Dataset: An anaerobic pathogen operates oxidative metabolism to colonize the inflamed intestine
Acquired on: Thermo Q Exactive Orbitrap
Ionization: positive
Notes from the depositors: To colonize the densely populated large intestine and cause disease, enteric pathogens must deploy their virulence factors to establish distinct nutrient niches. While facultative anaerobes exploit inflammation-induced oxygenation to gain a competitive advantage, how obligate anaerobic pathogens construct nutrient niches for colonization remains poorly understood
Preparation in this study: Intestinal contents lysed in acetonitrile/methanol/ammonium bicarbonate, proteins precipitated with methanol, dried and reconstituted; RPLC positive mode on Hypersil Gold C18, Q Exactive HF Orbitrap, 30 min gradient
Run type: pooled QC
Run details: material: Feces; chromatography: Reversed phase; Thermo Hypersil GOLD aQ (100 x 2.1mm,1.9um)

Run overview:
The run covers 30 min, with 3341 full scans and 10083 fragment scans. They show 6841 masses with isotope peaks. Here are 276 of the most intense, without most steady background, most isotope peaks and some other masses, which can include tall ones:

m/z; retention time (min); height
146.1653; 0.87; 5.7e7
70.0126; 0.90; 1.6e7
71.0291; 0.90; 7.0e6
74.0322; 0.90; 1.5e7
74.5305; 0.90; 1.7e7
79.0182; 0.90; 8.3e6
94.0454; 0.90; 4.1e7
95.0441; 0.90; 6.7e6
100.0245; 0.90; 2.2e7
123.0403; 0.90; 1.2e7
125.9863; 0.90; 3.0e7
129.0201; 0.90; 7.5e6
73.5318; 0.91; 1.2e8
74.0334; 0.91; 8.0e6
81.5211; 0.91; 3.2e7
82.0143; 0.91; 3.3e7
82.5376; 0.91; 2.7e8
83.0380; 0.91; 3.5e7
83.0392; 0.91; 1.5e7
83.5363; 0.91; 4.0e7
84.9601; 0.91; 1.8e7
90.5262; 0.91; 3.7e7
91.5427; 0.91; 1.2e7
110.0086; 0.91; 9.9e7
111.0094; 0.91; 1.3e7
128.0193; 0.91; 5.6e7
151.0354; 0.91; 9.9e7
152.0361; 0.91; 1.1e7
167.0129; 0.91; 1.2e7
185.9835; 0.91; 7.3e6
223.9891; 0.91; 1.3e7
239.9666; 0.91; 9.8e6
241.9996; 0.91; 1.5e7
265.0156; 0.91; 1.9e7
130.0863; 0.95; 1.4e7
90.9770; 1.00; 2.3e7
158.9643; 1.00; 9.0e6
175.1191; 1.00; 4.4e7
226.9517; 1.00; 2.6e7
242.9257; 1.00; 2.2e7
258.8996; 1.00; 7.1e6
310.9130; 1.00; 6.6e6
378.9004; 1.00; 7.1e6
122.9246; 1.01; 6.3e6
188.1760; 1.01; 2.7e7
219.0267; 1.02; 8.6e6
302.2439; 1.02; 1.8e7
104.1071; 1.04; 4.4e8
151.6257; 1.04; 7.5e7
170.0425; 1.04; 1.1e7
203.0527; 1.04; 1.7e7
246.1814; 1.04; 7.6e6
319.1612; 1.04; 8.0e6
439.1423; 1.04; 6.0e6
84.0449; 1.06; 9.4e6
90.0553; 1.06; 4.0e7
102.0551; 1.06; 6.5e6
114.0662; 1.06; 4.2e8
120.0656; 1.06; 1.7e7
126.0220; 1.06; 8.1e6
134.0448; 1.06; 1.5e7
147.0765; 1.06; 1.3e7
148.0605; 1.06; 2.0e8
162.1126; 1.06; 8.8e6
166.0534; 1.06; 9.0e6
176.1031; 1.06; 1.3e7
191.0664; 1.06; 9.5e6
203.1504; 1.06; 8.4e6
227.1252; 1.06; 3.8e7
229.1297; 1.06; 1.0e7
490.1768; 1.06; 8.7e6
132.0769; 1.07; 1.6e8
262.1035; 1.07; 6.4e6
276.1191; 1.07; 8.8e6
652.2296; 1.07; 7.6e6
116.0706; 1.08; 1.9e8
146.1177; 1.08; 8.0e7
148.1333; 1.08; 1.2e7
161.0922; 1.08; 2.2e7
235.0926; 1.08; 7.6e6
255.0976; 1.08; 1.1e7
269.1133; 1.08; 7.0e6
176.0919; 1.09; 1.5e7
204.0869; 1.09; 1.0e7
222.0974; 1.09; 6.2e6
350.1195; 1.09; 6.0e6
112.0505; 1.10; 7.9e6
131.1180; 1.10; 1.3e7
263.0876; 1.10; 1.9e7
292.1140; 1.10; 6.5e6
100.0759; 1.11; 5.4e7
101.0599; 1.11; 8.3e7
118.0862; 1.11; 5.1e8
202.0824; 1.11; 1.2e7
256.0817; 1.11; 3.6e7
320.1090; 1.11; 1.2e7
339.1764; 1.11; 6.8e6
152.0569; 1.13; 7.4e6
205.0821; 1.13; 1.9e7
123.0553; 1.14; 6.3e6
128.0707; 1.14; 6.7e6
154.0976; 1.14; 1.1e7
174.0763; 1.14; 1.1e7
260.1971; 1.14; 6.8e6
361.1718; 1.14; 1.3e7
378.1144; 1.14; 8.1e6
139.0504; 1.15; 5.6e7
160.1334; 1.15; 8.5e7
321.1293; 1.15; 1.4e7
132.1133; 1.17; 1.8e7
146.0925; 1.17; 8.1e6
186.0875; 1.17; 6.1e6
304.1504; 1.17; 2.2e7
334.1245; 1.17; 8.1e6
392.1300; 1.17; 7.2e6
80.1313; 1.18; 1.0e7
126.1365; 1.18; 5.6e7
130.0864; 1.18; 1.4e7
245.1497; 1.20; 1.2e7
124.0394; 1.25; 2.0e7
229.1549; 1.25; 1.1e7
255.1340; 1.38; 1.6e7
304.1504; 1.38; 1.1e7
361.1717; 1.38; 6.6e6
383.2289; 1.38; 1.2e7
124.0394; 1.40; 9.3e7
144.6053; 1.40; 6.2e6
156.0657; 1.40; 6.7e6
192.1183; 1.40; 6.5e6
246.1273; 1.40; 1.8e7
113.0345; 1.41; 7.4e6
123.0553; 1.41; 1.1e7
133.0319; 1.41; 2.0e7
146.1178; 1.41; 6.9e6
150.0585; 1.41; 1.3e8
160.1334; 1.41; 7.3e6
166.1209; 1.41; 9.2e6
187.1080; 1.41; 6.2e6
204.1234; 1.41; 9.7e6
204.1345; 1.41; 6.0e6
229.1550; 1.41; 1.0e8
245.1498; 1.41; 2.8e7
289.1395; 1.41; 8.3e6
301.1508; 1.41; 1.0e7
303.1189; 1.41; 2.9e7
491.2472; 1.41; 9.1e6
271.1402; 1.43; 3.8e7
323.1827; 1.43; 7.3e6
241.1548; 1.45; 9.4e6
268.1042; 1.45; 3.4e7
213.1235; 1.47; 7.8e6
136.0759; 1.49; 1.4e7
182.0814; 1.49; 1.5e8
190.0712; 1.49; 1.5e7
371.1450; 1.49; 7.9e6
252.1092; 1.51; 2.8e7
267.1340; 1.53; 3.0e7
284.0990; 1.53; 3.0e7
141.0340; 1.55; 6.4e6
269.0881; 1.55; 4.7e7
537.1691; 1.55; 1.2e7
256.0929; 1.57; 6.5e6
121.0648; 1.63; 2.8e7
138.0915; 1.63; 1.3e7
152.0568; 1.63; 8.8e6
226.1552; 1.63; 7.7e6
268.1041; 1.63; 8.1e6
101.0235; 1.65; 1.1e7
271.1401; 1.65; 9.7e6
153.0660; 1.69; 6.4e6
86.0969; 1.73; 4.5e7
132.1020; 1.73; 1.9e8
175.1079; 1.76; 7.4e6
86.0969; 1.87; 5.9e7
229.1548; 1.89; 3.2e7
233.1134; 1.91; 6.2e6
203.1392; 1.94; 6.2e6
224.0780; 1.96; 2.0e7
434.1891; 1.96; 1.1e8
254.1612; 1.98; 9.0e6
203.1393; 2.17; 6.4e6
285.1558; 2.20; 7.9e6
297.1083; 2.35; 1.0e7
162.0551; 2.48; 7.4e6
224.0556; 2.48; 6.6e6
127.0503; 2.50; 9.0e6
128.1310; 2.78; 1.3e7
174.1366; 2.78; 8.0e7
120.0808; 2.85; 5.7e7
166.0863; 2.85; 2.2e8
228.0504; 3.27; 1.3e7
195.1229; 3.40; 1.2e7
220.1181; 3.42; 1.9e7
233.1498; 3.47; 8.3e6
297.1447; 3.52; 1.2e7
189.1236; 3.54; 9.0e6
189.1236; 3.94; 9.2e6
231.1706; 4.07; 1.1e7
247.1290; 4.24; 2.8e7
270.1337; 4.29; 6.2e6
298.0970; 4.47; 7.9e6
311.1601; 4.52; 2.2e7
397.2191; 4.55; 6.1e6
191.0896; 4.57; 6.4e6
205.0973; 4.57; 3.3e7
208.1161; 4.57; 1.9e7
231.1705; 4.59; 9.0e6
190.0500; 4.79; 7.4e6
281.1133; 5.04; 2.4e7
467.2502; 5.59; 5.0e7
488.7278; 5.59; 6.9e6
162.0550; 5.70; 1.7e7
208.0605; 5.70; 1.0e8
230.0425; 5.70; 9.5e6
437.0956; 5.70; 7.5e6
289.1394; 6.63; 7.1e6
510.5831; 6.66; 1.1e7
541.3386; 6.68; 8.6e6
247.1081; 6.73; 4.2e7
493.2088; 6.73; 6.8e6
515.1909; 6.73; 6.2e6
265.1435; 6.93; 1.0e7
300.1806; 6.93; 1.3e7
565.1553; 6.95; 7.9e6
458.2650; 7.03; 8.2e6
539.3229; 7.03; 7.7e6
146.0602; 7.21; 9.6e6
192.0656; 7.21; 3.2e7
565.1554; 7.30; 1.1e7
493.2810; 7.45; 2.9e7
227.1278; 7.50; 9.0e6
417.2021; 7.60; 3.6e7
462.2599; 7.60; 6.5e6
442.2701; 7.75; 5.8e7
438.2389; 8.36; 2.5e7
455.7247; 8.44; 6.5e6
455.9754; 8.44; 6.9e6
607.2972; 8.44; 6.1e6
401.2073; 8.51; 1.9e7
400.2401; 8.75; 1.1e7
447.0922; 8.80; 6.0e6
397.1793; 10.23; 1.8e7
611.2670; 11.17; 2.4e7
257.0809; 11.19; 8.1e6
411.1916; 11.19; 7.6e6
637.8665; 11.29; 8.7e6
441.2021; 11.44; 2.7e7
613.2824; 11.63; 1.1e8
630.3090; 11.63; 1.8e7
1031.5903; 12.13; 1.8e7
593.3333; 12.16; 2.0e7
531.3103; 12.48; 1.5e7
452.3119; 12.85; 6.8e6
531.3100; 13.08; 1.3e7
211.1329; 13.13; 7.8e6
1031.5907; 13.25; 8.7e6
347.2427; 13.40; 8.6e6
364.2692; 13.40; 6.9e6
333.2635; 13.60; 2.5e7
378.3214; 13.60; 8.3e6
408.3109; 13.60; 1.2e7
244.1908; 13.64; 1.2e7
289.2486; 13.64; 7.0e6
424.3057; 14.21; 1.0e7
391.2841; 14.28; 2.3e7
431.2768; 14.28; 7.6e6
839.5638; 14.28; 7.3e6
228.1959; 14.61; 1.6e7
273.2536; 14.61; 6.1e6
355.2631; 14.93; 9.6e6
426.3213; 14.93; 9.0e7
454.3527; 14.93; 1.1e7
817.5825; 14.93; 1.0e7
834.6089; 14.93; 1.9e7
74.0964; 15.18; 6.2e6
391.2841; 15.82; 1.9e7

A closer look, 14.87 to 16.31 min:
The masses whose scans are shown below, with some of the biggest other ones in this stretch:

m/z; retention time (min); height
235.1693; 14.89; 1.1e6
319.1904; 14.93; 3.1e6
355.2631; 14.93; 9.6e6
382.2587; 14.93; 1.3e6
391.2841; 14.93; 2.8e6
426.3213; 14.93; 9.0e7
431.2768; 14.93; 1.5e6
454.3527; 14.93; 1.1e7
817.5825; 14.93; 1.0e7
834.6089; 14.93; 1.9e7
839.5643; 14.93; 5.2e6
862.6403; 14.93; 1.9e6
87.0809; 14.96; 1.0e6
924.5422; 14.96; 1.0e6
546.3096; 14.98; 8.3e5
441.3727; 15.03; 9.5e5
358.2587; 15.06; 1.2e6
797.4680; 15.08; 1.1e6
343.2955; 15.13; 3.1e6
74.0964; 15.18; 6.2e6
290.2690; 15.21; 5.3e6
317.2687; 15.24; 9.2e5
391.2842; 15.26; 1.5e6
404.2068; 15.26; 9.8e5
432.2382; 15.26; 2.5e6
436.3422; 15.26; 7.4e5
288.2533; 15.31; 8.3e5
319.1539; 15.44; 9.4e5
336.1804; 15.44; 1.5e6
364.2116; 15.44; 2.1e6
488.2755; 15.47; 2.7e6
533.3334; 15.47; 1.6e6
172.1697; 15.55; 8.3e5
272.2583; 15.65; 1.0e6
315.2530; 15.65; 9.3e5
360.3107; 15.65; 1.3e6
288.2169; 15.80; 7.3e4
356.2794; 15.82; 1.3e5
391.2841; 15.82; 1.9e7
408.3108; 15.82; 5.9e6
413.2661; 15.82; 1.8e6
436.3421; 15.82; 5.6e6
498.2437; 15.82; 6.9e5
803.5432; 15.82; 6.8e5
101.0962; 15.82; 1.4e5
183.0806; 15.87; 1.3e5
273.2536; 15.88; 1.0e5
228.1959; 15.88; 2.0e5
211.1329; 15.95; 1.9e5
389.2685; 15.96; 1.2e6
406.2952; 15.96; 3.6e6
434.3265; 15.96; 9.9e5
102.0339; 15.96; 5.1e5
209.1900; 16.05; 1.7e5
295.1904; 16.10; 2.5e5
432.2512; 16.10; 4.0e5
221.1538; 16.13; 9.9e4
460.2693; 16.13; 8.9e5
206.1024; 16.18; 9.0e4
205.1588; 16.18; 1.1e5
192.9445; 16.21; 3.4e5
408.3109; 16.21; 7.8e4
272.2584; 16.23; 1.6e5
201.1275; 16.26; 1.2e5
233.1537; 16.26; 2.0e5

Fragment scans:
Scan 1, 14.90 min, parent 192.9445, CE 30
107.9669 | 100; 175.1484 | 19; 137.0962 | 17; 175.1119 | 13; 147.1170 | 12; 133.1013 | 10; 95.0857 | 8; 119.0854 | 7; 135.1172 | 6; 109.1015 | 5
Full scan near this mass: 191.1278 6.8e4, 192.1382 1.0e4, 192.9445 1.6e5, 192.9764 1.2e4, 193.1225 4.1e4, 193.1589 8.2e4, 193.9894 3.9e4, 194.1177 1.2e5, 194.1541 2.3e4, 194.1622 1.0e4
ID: No annotation.

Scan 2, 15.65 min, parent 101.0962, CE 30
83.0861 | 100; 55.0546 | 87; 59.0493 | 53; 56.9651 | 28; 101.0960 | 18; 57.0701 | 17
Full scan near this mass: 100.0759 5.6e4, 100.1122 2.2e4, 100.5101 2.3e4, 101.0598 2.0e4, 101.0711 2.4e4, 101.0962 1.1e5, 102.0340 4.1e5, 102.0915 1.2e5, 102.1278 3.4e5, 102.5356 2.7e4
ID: C6H13O+; most likely C6H12O as [M+H]+. No structure assigned. Confidence 0.72.
Assigned peaks:
  101.0960: C6H13O+ (precursor)
  83.0861: C6H11+ loss of H2O
  59.0493: C3H7O+ loss of C3H6
  57.0701: C4H9+ loss of C2H4O
  55.0546: C4H7+ loss of C2H6O

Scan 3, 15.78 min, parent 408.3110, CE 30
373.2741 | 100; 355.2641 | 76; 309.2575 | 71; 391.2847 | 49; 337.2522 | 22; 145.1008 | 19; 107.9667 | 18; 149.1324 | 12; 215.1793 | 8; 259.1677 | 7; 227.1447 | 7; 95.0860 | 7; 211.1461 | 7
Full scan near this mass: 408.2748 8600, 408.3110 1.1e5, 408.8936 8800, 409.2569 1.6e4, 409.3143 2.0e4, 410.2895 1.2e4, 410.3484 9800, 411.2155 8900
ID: C24H38O4, [M+NH4]+: 12-Ketolithocholic acid or an isomer (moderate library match). CC(CCC(=O)O)C1CCC2C3CCC4CC(O)CCC4(C)C3CC(=O)C12C.
Assigned peaks:
  391.2847: C24H39O4+ loss of NH3
  373.2741: C24H37O3+ loss of H2O + NH3
  355.2641: C24H35O2+ loss of 2 H2O + NH3
  337.2522: C24H33O+
  309.2575: C23H33+

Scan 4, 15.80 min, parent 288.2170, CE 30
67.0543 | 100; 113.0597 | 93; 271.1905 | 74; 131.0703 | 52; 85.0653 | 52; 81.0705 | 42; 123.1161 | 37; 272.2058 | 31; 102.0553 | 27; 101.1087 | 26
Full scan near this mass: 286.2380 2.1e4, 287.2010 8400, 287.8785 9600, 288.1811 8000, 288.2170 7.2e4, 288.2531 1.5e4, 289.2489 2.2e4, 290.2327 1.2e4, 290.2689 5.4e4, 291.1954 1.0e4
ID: The ion is C15H30NO4+. Confidence 1.00.
Assigned peaks:
  271.1905: C15H27O4+ loss of NH3
  131.0703: C6H11O3+ loss of C9H19NO
  123.1161: C9H15+ loss of C6H15NO4
  113.0597: C6H9O2+ loss of C9H21NO2
  85.0653: C5H9O+
  81.0705: C6H9+
  67.0543: C5H7+

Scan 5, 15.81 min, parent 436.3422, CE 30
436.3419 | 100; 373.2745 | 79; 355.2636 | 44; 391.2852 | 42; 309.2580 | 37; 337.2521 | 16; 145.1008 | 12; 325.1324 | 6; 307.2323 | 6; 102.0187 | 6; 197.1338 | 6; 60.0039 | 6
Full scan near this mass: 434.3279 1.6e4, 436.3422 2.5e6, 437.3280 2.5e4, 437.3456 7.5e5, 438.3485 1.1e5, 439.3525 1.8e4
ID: The ion is C26H46NO4+. Confidence 0.91.
Assigned peaks:
  436.3419: C26H46NO4+ (precursor)
  391.2852: C24H39O4+ loss of C2H7N
  373.2745: C24H37O3+
  355.2636: C24H35O2+
  337.2521: C24H33O+
  309.2580: C23H33+
  145.1008: C11H13+

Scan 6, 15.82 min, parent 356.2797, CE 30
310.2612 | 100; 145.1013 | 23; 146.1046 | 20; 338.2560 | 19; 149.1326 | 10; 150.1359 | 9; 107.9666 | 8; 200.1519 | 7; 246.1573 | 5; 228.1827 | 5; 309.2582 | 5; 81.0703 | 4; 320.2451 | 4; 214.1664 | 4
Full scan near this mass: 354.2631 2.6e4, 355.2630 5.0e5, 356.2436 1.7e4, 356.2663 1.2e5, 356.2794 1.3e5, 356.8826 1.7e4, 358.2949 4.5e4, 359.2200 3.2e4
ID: Tentative composition C20H38NO4+. The call may need more than this one scan. The spectrum may be mixed.

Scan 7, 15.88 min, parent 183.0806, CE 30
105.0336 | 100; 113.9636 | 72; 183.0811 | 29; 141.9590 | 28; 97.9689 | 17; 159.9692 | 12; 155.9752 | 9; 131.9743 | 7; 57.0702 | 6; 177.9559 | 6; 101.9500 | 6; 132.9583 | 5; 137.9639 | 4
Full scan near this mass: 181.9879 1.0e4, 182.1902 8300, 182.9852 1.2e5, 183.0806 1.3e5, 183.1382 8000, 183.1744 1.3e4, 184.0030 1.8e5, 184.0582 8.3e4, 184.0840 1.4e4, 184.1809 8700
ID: [M+H]+ of C13H10O, probably Benzophenone, O=C(c1ccccc1)c1ccccc1. The spectrum may be mixed.

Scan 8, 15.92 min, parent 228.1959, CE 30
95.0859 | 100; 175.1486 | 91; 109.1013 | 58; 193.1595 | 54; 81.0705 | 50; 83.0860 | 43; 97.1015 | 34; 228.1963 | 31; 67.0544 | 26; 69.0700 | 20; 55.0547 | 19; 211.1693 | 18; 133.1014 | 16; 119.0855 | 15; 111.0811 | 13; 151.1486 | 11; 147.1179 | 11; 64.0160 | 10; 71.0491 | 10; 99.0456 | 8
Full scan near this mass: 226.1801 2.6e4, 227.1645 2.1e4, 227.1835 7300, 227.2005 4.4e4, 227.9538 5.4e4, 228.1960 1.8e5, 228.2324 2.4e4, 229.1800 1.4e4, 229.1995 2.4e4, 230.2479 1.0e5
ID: The ion is C13H26NO2+. Confidence 1.00.
Assigned peaks:
  228.1963: C13H26NO2+ (precursor)
  211.1693: C13H23O2+ loss of NH3
  193.1595: C13H21O+ loss of H2O + NH3
  175.1486: C13H19+ loss of 2 H2O + NH3
  151.1486: C11H19+ loss of C2H7NO2
  147.1179: C11H15+
  133.1014: C10H13+
  119.0855: C9H11+
  111.0811: C7H11O+ loss of C6H15NO
  109.1013: C8H13+ loss of C5H13NO2
  97.1015: C7H13+ loss of C6H13NO2
  95.0859: C7H11+ loss of C6H15NO2
  83.0860: C6H11+ loss of C7H15NO2
  81.0705: C6H9+ loss of C7H17NO2
  71.0491: C4H7O+ loss of C9H19NO
  69.0700: C5H9+ loss of C8H17NO2
  67.0544: C5H7+ loss of C8H19NO2
  55.0547: C4H7+ loss of C9H19NO2

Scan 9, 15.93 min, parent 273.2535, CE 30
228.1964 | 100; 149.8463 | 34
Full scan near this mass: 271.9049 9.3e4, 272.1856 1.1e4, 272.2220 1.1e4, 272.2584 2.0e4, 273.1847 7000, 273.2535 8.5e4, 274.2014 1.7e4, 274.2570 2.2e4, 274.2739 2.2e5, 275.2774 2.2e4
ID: The ion is C15H33N2O2+. This ion alone may not settle the call. Confidence 0.90.
Assigned peaks:
  228.1964: C13H26NO2+ loss of C2H7N

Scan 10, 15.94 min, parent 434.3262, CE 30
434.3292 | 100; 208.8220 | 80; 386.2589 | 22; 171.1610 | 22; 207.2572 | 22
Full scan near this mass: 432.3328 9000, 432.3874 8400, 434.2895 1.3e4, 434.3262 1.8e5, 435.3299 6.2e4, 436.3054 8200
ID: Tentative composition C26H44NO4+.

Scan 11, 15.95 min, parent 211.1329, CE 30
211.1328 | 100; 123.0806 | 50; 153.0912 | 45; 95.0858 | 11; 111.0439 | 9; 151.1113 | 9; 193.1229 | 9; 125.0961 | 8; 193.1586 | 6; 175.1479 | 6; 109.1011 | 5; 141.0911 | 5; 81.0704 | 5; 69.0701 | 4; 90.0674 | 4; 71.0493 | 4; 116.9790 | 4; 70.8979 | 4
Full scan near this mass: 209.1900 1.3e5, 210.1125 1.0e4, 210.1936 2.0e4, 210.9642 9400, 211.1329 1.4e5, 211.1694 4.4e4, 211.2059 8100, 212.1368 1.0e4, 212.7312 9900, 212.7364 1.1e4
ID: The ion is C12H19O3+. Confidence 1.00.
Assigned peaks:
  211.1328: C12H19O3+ (precursor)
  193.1229: C12H17O2+ loss of H2O
  153.0912: C9H13O2+ loss of C3H6O
  151.1113: C10H15O+ loss of C2H4O2
  141.0911: C8H13O2+ loss of C4H6O
  125.0961: C8H13O+ loss of C4H6O2
  123.0806: C8H11O+ loss of C4H8O2
  111.0439: C6H7O2+ loss of C6H12O
  109.1011: C8H13+ loss of C4H6O3
  95.0858: C7H11+ loss of C5H8O3
  81.0704: C6H9+ loss of C6H10O3
  71.0493: C4H7O+ loss of C8H12O2
  69.0701: C5H9+ loss of C7H10O3

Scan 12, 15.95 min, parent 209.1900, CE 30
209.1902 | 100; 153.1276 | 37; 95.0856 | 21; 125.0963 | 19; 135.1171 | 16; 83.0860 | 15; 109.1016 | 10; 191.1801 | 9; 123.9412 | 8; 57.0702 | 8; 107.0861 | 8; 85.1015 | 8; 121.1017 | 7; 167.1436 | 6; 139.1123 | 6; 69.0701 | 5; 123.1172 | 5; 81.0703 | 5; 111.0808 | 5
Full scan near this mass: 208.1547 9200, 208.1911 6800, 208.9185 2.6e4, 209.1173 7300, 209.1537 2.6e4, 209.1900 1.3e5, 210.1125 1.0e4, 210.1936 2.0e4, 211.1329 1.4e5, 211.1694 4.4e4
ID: The ion is C14H25O+. Confidence 1.00.
Assigned peaks:
  209.1902: C14H25O+ (precursor)
  191.1801: C14H23+ loss of H2O
  167.1436: C11H19O+ loss of C3H6
  153.1276: C10H17O+ loss of C4H8
  139.1123: C9H15O+ loss of C5H10
  135.1171: C10H15+ loss of C4H10O
  125.0963: C8H13O+ loss of C6H12
  123.1172: C9H15+ loss of C5H10O
  121.1017: C9H13+ loss of C5H12O
  111.0808: C7H11O+ loss of C7H14
  109.1016: C8H13+ loss of C6H12O
  107.0861: C8H11+ loss of C6H14O
  95.0856: C7H11+ loss of C7H14O
  85.1015: C6H13+ loss of C8H12O
  83.0860: C6H11+ loss of C8H14O
  81.0703: C6H9+ loss of C8H16O
  69.0701: C5H9+ loss of C9H16O
  57.0702: C4H9+ loss of C10H16O

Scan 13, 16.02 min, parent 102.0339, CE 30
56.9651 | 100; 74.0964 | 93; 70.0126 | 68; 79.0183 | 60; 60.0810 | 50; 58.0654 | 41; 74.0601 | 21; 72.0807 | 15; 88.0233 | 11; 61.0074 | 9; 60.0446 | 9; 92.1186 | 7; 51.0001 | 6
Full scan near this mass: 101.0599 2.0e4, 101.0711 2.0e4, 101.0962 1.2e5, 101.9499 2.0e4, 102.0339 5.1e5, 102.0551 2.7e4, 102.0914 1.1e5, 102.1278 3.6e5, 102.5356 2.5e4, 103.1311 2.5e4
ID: No confident match or formula. The spectrum may be mixed.

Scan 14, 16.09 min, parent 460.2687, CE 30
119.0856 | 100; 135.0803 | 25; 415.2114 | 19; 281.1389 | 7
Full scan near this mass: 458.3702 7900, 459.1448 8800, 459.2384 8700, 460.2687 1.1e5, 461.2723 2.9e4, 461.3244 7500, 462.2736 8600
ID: Losses from the precursor: C2H7N to 415.2114. Formula candidates: C26H38NO6+, score 0.54. If C26H38NO6+: fragment formulas: 415.2114 C24H31O6+, 281.1389 C15H21O5+, 135.0803 C9H11O+, 119.0856 C9H11+.

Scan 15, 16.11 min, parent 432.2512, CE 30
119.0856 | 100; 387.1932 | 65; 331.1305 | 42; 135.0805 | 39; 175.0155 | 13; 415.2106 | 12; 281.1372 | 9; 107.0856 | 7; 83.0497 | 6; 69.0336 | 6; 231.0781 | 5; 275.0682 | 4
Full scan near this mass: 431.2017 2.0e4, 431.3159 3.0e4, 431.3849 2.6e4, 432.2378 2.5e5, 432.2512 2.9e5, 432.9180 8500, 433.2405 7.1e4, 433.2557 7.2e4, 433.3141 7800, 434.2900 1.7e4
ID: Losses from the precursor: C2H7N to 387.1932. Fragments with one fitting formula: 135.0805 C9H11O+, 119.0856 C9H11+, 107.0856 C8H11+, 83.0497 C5H7O+, 69.0336 C4H5O+.

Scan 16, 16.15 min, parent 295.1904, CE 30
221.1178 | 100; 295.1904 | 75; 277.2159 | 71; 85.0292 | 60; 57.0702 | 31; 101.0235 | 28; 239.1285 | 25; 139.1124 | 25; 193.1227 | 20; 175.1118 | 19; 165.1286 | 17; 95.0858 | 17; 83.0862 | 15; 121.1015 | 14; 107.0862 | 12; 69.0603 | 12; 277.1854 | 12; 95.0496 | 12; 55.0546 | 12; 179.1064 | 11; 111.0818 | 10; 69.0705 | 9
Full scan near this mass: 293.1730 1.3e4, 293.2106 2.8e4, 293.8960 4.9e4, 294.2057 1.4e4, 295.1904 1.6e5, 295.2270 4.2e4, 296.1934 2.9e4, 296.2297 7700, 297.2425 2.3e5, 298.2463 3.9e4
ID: C17H27O4+; most likely C17H26O4 as [M+H]+. No structure assigned. Confidence 0.83.
Assigned peaks:
  295.1904: C17H27O4+ (precursor)
  239.1285: C13H19O4+ loss of C4H8
  221.1178: C13H17O3+ loss of C4H10O
  193.1227: C12H17O2+ loss of C5H10O2
  179.1064: C11H15O2+ loss of C6H12O2
  175.1118: C12H15O+ loss of C5H12O3
  139.1124: C9H15O+ loss of C8H12O3
  121.1015: C9H13+ loss of C8H14O4
  107.0862: C8H11+ loss of C9H16O4
  101.0235: C4H5O3+ loss of C13H22O
  95.0858: C7H11+
  95.0496: C6H7O+
  85.0292: C4H5O2+
  83.0862: C6H11+
  69.0705: C5H9+
  57.0702: C4H9+
  55.0546: C4H7+

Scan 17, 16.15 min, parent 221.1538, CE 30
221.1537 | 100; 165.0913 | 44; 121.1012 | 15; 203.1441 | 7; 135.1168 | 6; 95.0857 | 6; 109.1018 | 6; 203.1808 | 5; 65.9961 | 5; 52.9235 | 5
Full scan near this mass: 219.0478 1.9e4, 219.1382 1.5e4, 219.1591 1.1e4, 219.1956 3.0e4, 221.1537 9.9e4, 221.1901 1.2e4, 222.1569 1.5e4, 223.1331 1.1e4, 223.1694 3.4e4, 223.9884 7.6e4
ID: The ion is C14H21O2+. Confidence 1.00.
Assigned peaks:
  221.1537: C14H21O2+ (precursor)
  203.1441: C14H19O+ loss of H2O
  165.0913: C10H13O2+ loss of C4H8
  135.1168: C10H15+ loss of C4H6O2
  121.1012: C9H13+ loss of C5H8O2
  109.1018: C8H13+ loss of C6H8O2
  95.0857: C7H11+ loss of C7H10O2

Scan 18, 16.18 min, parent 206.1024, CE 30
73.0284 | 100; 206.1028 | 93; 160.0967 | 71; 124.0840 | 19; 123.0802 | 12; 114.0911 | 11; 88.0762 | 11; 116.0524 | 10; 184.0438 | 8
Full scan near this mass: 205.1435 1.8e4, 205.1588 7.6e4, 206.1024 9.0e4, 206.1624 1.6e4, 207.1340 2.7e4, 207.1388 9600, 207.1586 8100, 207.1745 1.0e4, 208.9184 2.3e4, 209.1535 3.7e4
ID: C8H16NO5+; most likely C8H15NO5 as [M+H]+. No structure assigned. Confidence 0.87.
Assigned peaks:
  206.1028: C8H16NO5+ (precursor)
  160.0967: C7H14NO3+ loss of CH2O2
  114.0911: C6H12NO+ loss of C2H4O4
  88.0762: C4H10NO+ loss of C4H6O4
  73.0284: C3H5O2+ loss of C5H11NO3
Structure candidates for C8H15NO5 [M+H]+, most likely first:
  O=COCCN(CCO)CCOC=O (in silico): 12%
  something else: 88%

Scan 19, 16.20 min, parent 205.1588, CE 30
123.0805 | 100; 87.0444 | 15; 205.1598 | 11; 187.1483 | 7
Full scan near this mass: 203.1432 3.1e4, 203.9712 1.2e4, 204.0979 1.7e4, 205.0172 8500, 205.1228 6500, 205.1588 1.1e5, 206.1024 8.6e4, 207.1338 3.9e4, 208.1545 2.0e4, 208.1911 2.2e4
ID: The ion is C14H21O+. Confidence 0.95.
Assigned peaks:
  205.1598: C14H21O+ (precursor)
  187.1483: C14H19+ loss of H2O
  123.0805: C8H11O+ loss of C6H10

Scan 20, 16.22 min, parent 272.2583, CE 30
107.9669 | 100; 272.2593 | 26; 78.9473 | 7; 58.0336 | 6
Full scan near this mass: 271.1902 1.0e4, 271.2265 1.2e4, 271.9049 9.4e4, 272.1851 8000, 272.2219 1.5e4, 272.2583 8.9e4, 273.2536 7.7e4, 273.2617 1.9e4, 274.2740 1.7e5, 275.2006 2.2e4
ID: Tentative composition C16H34NO2+. Some main peaks are unassigned, so the spectrum may be mixed. The spectrum may be mixed.

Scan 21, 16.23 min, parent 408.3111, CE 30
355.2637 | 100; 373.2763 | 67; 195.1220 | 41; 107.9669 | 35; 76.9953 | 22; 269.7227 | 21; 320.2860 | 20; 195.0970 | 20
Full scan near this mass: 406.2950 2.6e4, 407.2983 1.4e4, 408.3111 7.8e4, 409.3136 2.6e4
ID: [M+NH4]+ of C24H38O4; best candidate, uncertain: 3a,7k-chenodeoxy-cholic-acid, CC(CCC(=O)O)C1CCC2C3C(=O)CC4CC(O)CCC4(C)C3CCC12C.

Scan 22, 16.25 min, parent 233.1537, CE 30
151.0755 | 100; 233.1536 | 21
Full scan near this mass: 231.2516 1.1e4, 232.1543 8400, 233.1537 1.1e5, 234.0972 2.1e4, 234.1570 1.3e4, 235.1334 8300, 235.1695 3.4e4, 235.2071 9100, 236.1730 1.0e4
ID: The ion is C15H21O2+. Confidence 0.99.
Assigned peaks:
  233.1536: C15H21O2+ (precursor)
  151.0755: C9H11O2+ loss of C6H10

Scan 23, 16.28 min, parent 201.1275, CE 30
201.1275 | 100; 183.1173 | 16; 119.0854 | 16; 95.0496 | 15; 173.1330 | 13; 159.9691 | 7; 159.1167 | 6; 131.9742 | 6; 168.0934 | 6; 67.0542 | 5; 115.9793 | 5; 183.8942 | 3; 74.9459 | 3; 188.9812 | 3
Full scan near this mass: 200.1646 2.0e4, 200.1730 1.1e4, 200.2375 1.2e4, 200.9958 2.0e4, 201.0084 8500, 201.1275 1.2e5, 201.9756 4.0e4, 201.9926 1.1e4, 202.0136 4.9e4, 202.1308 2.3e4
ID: The ion is C14H17O+. Confidence 0.97.
Assigned peaks:
  201.1275: C14H17O+ (precursor)
  183.1173: C14H15+ loss of H2O
  173.1330: C13H17+ loss of CO
  168.0934: C13H12+•
  159.1167: C12H15+ loss of C2H2O
  119.0854: C9H11+ loss of C5H6O
  95.0496: C6H7O+ loss of C8H10
  67.0542: C5H7+ loss of C9H10O

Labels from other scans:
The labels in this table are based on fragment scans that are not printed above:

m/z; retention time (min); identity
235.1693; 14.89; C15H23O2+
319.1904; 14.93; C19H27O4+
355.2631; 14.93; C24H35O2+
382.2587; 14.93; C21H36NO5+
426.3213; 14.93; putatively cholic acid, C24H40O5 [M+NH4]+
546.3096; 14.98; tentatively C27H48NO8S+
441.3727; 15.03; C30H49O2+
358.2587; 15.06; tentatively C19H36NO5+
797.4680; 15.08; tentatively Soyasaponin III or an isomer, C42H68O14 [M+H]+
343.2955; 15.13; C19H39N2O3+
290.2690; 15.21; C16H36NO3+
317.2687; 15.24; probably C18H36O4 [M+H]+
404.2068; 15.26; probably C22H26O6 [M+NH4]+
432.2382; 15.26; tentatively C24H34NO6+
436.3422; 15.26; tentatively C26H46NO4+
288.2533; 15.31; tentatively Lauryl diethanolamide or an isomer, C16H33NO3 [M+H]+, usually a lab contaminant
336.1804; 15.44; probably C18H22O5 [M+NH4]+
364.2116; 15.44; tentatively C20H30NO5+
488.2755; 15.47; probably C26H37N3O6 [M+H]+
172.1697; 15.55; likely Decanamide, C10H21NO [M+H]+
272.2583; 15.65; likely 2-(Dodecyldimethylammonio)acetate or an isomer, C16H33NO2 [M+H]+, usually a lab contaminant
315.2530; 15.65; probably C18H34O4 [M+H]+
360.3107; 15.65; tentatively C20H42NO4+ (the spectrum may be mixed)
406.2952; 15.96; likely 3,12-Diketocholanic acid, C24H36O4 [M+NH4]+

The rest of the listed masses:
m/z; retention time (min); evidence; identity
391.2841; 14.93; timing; probably [M+H-H2O]+ of the molecule that gives 426.3213 (putatively cholic acid)
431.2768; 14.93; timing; probably [M+Na]+ of the molecule that gives 426.3213 (putatively cholic acid)
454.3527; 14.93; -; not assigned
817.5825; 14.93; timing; probably [2M+H]+ of the molecule that gives 426.3213 (putatively cholic acid)
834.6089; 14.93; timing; probably [2M+NH4]+ of the molecule that gives 426.3213 (putatively cholic acid)
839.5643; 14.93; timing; probably [2M+Na]+ of the molecule that gives 426.3213 (putatively cholic acid)
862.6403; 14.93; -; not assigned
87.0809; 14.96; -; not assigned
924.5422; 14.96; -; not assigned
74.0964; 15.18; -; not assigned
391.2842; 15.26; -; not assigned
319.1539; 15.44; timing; probably [M+H]+ of the molecule that gives 336.1804 (C18H22O5)
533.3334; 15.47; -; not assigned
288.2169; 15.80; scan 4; C15H30NO4+
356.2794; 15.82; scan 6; tentatively C20H38NO4+ (the spectrum may be mixed)
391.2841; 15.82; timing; probably [M+H]+ of the molecule that gives 408.3108 (tentatively 12-Ketolithocholic acid or an isomer)
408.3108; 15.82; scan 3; tentatively 12-Ketolithocholic acid or an isomer, C24H38O4 [M+NH4]+
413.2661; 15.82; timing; probably [M+Na]+ of the molecule that gives 408.3108 (tentatively 12-Ketolithocholic acid or an isomer)
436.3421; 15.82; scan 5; C26H46NO4+
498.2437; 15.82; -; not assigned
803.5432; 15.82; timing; probably [2M+Na]+ of the molecule that gives 408.3108 (tentatively 12-Ketolithocholic acid or an isomer)
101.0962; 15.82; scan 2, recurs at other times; probably C6H12O [M+H]+ (perhaps background, or a peak's tail)
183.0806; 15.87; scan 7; likely Benzophenone, C13H10O [M+H]+ (the spectrum may be mixed), usually a lab contaminant
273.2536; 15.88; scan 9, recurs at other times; probably C15H33N2O2+ (perhaps background, or a peak's tail)
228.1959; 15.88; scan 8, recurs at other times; C13H26NO2+ (perhaps background, or a peak's tail)
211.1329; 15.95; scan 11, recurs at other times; C12H19O3+ (perhaps background, or a peak's tail)
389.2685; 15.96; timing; probably [M+H]+ of the molecule that gives 406.2952 (likely 3,12-Diketocholanic acid)
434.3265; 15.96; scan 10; tentatively C26H44NO4+
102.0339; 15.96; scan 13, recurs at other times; not assigned (perhaps background, or a peak's tail)
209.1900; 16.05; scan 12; C14H25O+
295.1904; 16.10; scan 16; probably C17H26O4 [M+H]+
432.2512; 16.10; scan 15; not assigned
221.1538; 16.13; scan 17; C14H21O2+
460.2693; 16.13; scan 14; not assigned
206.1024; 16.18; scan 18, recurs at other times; probably C8H15NO5 [M+H]+ (perhaps background, or a peak's tail)
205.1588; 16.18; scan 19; C14H21O+
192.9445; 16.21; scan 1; not assigned
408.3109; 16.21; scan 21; tentatively 3a,7k-chenodeoxy-cholic-acid, C24H38O4 [M+NH4]+
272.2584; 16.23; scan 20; tentatively C16H34NO2+ (the spectrum may be mixed)
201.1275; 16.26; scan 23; C14H17O+
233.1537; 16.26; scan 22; C15H21O2+

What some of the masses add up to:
- At 14.93 min, 6 masses probably come from one molecule, putatively cholic acid (C24H40O5): 426.3213 [M+NH4]+, 431.2768 [M+Na]+, 391.2841 [M+H-H2O]+, 817.5825 [2M+H]+, 839.5643 [2M+Na]+ and 834.6089 [2M+NH4]+.
- At 15.44 min, 2 masses probably come from one molecule, C18H22O5: 336.1804 [M+NH4]+ and 319.1539 [M+H]+.
- At 15.82 min, 4 masses probably come from one molecule, tentatively 12-Ketolithocholic acid or an isomer (C24H38O4): 408.3108 [M+NH4]+, 391.2841 [M+H]+, 413.2661 [M+Na]+ and 803.5432 [2M+Na]+.
- At 15.96 min, 2 masses probably come from one molecule, likely 3,12-Diketocholanic acid (C24H36O4): 406.2952 [M+NH4]+ and 389.2685 [M+H]+.